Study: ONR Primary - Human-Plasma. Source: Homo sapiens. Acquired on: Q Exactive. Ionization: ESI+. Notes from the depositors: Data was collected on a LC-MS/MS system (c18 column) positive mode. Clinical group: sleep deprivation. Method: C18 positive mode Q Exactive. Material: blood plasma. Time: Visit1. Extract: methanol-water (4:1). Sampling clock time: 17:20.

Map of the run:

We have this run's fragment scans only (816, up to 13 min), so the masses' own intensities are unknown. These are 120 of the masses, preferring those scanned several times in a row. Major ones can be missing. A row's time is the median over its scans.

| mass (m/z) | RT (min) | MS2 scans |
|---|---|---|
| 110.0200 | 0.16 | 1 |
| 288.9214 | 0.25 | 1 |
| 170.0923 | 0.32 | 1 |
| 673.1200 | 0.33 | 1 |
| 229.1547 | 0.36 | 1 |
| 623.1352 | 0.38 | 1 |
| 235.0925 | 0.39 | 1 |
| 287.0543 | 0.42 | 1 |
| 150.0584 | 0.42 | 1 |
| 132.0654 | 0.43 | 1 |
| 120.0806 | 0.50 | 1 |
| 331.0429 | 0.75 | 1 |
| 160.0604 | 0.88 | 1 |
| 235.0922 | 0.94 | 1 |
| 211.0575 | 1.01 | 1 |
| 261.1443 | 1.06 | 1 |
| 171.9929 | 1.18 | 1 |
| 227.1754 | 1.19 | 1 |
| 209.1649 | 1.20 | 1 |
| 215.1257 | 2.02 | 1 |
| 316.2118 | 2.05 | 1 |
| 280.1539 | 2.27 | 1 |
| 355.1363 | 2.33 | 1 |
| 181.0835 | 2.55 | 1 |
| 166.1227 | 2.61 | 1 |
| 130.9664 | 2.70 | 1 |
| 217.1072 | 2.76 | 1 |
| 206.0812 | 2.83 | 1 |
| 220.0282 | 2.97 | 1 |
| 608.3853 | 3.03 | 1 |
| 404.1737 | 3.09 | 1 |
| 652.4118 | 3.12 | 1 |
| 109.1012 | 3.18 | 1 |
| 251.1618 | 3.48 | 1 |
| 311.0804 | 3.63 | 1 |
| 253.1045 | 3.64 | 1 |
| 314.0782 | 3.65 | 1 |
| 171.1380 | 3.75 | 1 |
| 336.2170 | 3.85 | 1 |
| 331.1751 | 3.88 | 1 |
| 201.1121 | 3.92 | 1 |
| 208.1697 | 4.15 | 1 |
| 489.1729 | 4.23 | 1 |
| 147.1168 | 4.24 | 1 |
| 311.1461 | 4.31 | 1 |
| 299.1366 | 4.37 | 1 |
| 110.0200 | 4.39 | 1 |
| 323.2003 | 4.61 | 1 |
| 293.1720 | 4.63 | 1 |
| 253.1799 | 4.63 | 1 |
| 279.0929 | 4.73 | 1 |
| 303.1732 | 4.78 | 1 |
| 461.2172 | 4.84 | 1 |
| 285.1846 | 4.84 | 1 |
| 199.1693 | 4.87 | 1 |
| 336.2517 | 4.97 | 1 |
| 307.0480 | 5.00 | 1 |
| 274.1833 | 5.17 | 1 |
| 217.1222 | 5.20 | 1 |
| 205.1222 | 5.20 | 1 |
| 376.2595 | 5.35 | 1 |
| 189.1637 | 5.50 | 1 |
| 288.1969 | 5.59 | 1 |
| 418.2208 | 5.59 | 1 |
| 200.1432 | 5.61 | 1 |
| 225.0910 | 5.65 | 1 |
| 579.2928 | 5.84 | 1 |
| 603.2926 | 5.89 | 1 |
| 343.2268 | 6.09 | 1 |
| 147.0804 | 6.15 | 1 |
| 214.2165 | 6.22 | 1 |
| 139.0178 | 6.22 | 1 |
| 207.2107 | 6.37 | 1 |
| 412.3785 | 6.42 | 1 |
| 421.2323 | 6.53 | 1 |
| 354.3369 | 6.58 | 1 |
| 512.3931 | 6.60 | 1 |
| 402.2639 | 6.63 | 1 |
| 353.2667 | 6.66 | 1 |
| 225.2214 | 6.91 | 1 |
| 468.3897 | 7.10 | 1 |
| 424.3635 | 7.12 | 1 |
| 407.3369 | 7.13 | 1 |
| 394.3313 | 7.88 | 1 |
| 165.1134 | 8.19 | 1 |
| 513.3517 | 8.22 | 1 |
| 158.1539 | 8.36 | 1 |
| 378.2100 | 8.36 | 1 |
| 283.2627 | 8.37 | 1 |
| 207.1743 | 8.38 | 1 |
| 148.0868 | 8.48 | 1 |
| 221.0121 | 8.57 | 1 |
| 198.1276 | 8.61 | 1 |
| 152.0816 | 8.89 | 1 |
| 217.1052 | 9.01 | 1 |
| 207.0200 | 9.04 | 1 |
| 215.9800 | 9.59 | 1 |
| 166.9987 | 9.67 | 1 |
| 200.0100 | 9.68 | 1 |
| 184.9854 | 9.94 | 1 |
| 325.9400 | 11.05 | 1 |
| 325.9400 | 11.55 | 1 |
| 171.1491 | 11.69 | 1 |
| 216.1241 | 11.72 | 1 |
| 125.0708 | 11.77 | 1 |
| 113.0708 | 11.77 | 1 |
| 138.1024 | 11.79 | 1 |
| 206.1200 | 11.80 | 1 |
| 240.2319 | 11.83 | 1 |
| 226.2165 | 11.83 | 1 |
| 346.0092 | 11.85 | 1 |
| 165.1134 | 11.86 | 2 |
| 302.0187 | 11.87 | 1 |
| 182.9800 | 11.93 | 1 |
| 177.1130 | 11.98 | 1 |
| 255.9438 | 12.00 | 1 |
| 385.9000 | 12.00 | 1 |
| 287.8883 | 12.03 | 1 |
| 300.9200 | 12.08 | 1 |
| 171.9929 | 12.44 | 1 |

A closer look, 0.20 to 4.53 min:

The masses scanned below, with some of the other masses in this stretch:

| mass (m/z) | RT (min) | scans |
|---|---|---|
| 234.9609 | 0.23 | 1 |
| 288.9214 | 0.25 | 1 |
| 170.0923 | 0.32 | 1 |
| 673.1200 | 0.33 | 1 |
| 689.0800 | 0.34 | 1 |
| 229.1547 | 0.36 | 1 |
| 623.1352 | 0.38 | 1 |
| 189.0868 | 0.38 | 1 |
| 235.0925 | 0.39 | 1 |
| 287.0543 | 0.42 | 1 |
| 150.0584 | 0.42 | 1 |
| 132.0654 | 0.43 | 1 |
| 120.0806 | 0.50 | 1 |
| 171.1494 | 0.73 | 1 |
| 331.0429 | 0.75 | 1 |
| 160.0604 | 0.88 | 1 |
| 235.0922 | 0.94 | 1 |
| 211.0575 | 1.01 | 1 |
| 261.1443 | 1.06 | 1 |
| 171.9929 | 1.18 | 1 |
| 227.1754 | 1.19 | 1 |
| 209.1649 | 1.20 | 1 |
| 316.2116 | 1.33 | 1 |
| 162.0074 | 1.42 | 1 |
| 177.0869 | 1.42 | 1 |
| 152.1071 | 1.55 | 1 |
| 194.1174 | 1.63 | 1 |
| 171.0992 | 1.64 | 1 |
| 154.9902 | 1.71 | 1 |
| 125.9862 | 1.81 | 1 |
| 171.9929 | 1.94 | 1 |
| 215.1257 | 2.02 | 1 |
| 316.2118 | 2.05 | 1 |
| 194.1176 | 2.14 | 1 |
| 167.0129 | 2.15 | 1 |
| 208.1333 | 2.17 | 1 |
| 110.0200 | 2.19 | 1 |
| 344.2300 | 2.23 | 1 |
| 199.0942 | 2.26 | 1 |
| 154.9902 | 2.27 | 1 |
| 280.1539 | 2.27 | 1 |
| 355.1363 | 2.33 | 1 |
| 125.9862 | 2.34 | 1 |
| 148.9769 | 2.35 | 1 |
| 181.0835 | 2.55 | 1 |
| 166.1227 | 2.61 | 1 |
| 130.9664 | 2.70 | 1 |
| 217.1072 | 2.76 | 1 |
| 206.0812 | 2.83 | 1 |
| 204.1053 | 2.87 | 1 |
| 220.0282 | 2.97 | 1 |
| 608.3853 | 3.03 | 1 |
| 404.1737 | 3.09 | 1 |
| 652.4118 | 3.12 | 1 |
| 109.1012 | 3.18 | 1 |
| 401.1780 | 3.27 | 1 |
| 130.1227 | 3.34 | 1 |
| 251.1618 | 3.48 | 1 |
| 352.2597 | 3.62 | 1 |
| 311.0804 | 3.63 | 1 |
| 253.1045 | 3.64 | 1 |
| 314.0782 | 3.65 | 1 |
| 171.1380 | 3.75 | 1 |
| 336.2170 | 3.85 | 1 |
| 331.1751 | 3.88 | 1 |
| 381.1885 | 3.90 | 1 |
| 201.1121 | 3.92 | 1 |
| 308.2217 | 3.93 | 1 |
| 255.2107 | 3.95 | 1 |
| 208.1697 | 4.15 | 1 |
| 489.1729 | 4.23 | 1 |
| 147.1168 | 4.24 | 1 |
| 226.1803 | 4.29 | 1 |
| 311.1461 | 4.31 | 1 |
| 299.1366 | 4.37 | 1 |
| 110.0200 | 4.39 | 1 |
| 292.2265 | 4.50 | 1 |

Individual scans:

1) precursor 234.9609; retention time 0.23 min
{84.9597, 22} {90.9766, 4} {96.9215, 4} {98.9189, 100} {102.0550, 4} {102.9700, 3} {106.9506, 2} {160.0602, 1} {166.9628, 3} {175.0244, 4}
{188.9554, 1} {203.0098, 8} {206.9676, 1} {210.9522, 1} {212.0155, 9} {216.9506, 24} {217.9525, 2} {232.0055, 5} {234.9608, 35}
Reads as inorganic or metal-containing ion. (p = 0.80)

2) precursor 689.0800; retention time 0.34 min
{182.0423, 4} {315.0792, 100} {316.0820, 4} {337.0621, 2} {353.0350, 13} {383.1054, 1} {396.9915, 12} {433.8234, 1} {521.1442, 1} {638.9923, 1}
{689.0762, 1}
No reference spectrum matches. Formula candidates: C30H25O17S+ 0.13.

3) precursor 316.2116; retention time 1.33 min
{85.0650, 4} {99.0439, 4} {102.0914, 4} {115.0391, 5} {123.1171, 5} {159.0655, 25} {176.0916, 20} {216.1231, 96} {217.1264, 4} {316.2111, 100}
Assigned product ions: 216.1231 C10H18NO4+, 176.0916 C7H14NO4+, 159.0655 C7H11O4+, 123.1171 C9H15+, 115.0391 C5H7O3+, 85.0650 C5H9O+. Tentatively COC(=O)CCC(=O)OCCN1C(C)(C)CC(O)CC1(C)C (C16H29NO5, [M+H]+). (p = 0.66).
Ranked candidates for C16H29NO5 [M+H]+: 0.66 COC(=O)CCC(=O)OCCN1C(C)(C)CC(O)CC1(C)C; 0.06 C=C(CC(=O)OC)OOCCN1C(C)(C)CC(O)CC1(C)C; 0.03 COC(=O)CCC(=O)OCCN1C(C)(C)CCC(O)C1(C)C; 0.25 none of these

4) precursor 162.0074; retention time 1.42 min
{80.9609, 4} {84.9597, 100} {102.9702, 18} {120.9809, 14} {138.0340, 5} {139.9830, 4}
Reads as metal adduct ion. (p = 0.64)

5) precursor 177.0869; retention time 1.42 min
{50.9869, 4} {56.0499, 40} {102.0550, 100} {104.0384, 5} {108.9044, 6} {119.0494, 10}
Fragments: 102.0550 C4H8NO2+, 56.0499 C3H6N+. [M+H]+ of C6H12N2O4, probably Ethylenediaminediacetic acid, O=C(O)CNCCNCC(=O)O. (p = 0.71).
Ranked candidates for C6H12N2O4 [M+H]+: 0.71 Ethylenediaminediacetic acid, O=C(O)CNCCNCC(=O)O; 0.11 2-[2-aminoethyl(carboxymethyl)amino]acetic acid, NCCN(CC(=O)O)CC(=O)O; 0.18 none of these

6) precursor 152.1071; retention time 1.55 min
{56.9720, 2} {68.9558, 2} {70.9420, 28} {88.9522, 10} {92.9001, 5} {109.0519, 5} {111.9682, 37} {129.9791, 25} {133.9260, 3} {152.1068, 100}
Reads as inorganic or metal-containing ion. (p = 0.80)

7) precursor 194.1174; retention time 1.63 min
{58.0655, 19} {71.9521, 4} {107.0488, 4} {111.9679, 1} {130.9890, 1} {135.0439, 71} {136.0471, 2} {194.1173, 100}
Fragment formulas: 135.0439 C8H7O2+, 58.0655 C3H8N+. [M]+ of C11H16NO2; a weak lead is (4-carboxyphenyl)methyl-trimethylazanium, C[N+](C)(C)Cc1ccc(C(=O)O)cc1 or something close to it. (p = 0.52).
Ranked candidates for C11H16NO2 [M]+: 0.40 (4-carboxyphenyl)methyl-trimethylazanium, C[N+](C)(C)Cc1ccc(C(=O)O)cc1; 0.06 (3-carboxyphenyl)methyl-trimethylazanium, C[N+](C)(C)Cc1cccc(C(=O)O)c1; 0.54 none of these

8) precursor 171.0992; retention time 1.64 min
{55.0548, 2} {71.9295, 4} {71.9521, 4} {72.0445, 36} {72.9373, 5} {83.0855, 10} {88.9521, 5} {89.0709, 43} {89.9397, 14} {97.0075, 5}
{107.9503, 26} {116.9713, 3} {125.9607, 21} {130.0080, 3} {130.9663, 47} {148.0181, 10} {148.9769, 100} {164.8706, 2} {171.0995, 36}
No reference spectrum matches. No formula scored well.

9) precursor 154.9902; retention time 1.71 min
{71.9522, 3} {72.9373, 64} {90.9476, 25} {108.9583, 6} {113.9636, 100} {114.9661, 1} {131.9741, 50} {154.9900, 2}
Reads as inorganic or metal-containing ion. (p = 0.80)

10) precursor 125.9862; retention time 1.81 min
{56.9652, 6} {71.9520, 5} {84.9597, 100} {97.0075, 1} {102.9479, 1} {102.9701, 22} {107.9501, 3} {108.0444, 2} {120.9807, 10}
Likely calcium adduct ion: CaC3H4NO2+. (p = 0.65)

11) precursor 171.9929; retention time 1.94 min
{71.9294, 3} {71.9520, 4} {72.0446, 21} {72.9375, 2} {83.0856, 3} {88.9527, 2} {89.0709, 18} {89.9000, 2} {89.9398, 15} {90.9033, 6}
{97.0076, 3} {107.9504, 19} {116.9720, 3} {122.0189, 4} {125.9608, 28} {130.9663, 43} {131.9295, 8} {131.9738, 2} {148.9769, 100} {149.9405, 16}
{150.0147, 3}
Reads as inorganic or metal-containing ion. (p = 0.80)

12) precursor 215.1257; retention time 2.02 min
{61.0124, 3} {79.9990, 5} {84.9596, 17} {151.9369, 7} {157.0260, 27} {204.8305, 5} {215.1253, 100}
Reads as inorganic or metal-containing ion. A better scan would help confirm this. (p = 0.78)

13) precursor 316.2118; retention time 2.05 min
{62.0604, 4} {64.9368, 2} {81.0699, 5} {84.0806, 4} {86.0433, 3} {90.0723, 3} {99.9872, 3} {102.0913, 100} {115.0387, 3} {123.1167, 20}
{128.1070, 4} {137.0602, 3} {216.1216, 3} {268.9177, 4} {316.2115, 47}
Assigned product ions: 123.1167 C9H15+, 102.0913 C5H12NO+, 81.0699 C6H9+, 62.0604 C2H8NO+. Ion C16H30NO5+, likely [M+H]+ of C16H29NO5; structure open. (p = 0.89).
Ranked candidates for C16H29NO5 [M+H]+: 0.11 COC(=O)CCC(=O)OCCN1C(C)(C)CC(O)CC1(C)C; 0.03 CC1(C)CC(OC(=O)CCCC(=O)O)CC(C)(C)N1CCO (in silico); 0.03 COC(=O)CCC(=O)OC1CC(C)(C)N(CCO)C(C)(C)C1 (in silico); 0.83 none of these

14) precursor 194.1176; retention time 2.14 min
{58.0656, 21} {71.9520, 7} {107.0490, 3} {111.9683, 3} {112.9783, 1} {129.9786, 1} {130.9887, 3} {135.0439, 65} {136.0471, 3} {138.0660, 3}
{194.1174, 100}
Peaks explained: 135.0439 C8H7O2+, 58.0656 C3H8N+. [M]+ of C11H16NO2; a weak lead is (4-carboxyphenyl)methyl-trimethylazanium, C[N+](C)(C)Cc1ccc(C(=O)O)cc1 or something close to it. (p = 0.52).
Ranked candidates for C11H16NO2 [M]+: 0.39 (4-carboxyphenyl)methyl-trimethylazanium, C[N+](C)(C)Cc1ccc(C(=O)O)cc1; 0.06 (3-carboxyphenyl)methyl-trimethylazanium, C[N+](C)(C)Cc1cccc(C(=O)O)c1; 0.55 none of these

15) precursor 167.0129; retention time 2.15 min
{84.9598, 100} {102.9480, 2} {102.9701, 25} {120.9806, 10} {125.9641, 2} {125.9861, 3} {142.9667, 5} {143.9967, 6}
Reads as inorganic or metal-containing ion. (p = 0.80)

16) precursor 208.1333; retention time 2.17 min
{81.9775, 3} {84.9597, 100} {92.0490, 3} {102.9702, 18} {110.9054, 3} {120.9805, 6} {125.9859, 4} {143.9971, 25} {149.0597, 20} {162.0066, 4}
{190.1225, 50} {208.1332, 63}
The ion is C12H18NO2+. A better scan would help confirm this. Some main peaks are unassigned, so the spectrum may be mixed.

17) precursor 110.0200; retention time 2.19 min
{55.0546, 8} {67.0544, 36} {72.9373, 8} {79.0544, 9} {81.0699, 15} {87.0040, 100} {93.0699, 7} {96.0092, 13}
Reads as inorganic or metal-containing ion. A better scan would help confirm this. (p = 0.90)

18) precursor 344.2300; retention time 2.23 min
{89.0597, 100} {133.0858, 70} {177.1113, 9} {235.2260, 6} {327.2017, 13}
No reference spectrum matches. No formula scored well. Low-mass fragments fit 133.0858 C6H13O3+, 89.0597 C4H9O2+. Commonly read as 133.0858 (polyethylene glycol unit), 89.0597 (polyethylene glycol unit), though other structures fit.

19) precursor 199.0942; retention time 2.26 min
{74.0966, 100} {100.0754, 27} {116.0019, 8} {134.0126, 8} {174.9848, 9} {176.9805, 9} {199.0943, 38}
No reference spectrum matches. No formula scored well.

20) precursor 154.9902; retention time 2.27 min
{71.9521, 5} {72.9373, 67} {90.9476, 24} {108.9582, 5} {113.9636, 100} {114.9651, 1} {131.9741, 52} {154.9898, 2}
Reads as inorganic or metal-containing ion. (p = 0.80)

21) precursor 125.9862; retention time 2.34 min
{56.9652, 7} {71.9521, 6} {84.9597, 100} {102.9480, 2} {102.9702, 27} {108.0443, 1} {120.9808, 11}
Likely calcium adduct ion: CaC3H4NO2+. (p = 0.65)

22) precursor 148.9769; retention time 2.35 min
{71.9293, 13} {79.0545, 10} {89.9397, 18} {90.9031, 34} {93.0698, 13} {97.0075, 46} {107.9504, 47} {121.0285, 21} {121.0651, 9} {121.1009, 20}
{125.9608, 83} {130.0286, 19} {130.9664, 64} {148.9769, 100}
Likely iron adduct ion: FeC2H7NO3+. (p = 0.97)

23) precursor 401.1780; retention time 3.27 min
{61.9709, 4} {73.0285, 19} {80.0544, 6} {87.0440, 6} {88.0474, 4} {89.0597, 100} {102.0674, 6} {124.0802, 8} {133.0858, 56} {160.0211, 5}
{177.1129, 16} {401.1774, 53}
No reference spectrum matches. No formula scored well. Low-mass fragments fit 133.0858 C6H13O3+, 89.0597 C4H9O2+, 87.0440 C4H7O2+, 73.0285 C3H5O2+. Commonly read as 133.0858 (polyethylene glycol unit), 89.0597 (polyethylene glycol unit), though other structures fit.

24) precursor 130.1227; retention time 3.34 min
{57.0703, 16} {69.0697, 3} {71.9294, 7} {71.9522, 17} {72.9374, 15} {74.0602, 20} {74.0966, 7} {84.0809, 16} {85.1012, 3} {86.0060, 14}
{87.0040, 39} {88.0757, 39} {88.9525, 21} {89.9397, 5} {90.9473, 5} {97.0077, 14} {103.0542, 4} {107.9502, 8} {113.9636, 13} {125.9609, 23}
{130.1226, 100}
Assigned product ions: 88.0757 C4H10NO+, 74.0602 C3H8NO+. Ion C7H16NO+, likely [M+H]+ of C7H15NO; structure open.

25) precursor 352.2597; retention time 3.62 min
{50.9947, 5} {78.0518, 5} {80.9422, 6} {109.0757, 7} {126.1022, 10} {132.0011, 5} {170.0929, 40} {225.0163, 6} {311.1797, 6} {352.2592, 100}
Ion C19H34N3O3+, likely [M+H]+ of C19H33N3O3; structure open. (p = 0.92). Class: Carboxylic acids and derivatives. A better scan would help confirm this.
Ranked candidates for C19H33N3O3 [M+H]+: 0.19 CCCCCCCCCCCC(=O)NC(Cc1cncn1C)C(=O)O (in silico); 0.81 none of these

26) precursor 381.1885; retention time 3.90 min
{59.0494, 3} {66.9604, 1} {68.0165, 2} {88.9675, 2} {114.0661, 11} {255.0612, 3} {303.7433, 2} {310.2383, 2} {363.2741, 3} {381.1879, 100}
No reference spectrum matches. No formula scored well. Low-mass fragments fit 114.0661 C4H8N3O+, 59.0494 C3H7O+.

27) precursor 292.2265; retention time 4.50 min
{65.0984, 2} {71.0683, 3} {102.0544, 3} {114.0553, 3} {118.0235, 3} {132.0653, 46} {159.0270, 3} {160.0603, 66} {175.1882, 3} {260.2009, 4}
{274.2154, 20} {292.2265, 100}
Tentative composition C18H30NO2+.

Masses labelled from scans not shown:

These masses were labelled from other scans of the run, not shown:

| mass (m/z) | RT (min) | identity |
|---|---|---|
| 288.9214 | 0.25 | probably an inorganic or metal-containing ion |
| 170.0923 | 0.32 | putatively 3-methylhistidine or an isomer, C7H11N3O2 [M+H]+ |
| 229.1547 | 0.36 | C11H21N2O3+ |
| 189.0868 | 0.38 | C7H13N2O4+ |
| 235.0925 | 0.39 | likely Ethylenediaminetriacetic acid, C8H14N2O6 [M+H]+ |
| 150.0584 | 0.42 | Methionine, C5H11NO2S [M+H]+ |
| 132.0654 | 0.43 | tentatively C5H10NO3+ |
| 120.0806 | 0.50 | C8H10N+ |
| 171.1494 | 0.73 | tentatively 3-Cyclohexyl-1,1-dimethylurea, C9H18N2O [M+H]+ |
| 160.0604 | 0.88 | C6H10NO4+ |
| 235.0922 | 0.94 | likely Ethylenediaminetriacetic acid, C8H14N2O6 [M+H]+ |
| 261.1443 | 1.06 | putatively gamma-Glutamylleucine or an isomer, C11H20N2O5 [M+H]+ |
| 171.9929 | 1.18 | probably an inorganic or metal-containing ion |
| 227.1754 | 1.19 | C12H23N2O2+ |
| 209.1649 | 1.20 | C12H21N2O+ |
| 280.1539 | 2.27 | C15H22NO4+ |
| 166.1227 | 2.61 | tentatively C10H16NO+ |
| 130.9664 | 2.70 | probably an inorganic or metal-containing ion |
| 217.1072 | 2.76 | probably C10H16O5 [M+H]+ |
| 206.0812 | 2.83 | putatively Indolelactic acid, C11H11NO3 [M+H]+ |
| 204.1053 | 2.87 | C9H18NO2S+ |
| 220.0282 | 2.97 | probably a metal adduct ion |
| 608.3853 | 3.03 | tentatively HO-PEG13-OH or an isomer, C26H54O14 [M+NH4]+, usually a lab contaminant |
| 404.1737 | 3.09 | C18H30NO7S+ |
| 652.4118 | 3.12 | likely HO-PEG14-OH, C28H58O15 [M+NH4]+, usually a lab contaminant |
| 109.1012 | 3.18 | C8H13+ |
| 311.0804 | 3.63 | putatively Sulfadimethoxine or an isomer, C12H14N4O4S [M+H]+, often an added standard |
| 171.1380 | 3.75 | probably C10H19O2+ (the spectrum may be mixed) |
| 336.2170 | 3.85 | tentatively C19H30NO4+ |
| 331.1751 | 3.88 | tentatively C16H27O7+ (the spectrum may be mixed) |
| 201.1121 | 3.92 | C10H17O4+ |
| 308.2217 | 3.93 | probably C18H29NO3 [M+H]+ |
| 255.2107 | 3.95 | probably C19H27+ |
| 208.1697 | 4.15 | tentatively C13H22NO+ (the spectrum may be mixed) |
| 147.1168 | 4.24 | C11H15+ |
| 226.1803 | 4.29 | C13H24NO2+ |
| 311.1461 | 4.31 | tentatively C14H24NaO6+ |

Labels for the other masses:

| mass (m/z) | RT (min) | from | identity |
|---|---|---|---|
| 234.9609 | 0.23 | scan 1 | probably an inorganic or metal-containing ion |
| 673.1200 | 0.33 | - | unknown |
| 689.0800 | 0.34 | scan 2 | unknown |
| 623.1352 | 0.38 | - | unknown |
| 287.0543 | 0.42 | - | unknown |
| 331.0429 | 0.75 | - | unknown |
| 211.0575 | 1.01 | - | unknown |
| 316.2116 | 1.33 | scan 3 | tentatively COC(=O)CCC(=O)OCCN1C(C)(C)CC(O)CC1(C)C, C16H29NO5 [M+H]+, usually a lab contaminant |
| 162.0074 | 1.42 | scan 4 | probably a metal adduct ion |
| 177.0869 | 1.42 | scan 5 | likely Ethylenediaminediacetic acid, C6H12N2O4 [M+H]+ |
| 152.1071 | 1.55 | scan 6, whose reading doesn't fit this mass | unknown |
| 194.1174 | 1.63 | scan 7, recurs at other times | tentatively (4-carboxyphenyl)methyl-trimethylazanium or an isomer, C11H16NO2 [M]+, usually a lab contaminant (perhaps background, or a peak's tail) |
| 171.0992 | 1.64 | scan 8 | unknown |
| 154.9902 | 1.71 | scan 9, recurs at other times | probably an inorganic or metal-containing ion (perhaps background, or a peak's tail) |
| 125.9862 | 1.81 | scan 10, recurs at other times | probably a calcium adduct ion (perhaps background, or a peak's tail) |
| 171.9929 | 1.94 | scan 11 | probably an inorganic or metal-containing ion |
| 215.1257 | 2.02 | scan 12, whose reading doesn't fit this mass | unknown |
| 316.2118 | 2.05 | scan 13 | probably C16H29NO5 [M+H]+ |
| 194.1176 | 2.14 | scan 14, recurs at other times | tentatively (4-carboxyphenyl)methyl-trimethylazanium or an isomer, C11H16NO2 [M]+, usually a lab contaminant (perhaps background, or a peak's tail) |
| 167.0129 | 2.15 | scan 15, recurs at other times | probably an inorganic or metal-containing ion (perhaps background, or a peak's tail) |
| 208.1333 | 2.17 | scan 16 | probably C12H18NO2+ (the spectrum may be mixed) |
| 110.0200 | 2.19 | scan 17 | probably an inorganic or metal-containing ion |
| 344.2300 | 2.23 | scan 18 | unknown |
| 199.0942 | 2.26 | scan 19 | unknown |
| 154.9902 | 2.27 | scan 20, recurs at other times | probably an inorganic or metal-containing ion (perhaps background, or a peak's tail) |
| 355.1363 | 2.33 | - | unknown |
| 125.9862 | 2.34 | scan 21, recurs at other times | probably a calcium adduct ion (perhaps background, or a peak's tail) |
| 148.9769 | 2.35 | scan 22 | probably an iron adduct ion |
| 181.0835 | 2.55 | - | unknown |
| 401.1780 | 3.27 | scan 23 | unknown |
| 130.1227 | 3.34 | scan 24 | probably C7H15NO [M+H]+ |
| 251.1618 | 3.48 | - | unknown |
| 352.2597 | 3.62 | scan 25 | probably C19H33N3O3 [M+H]+ |
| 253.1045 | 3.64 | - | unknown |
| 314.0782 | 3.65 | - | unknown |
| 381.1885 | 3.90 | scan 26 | unknown |
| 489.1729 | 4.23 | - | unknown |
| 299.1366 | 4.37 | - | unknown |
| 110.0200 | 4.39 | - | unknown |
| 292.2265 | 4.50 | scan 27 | tentatively C18H30NO2+ |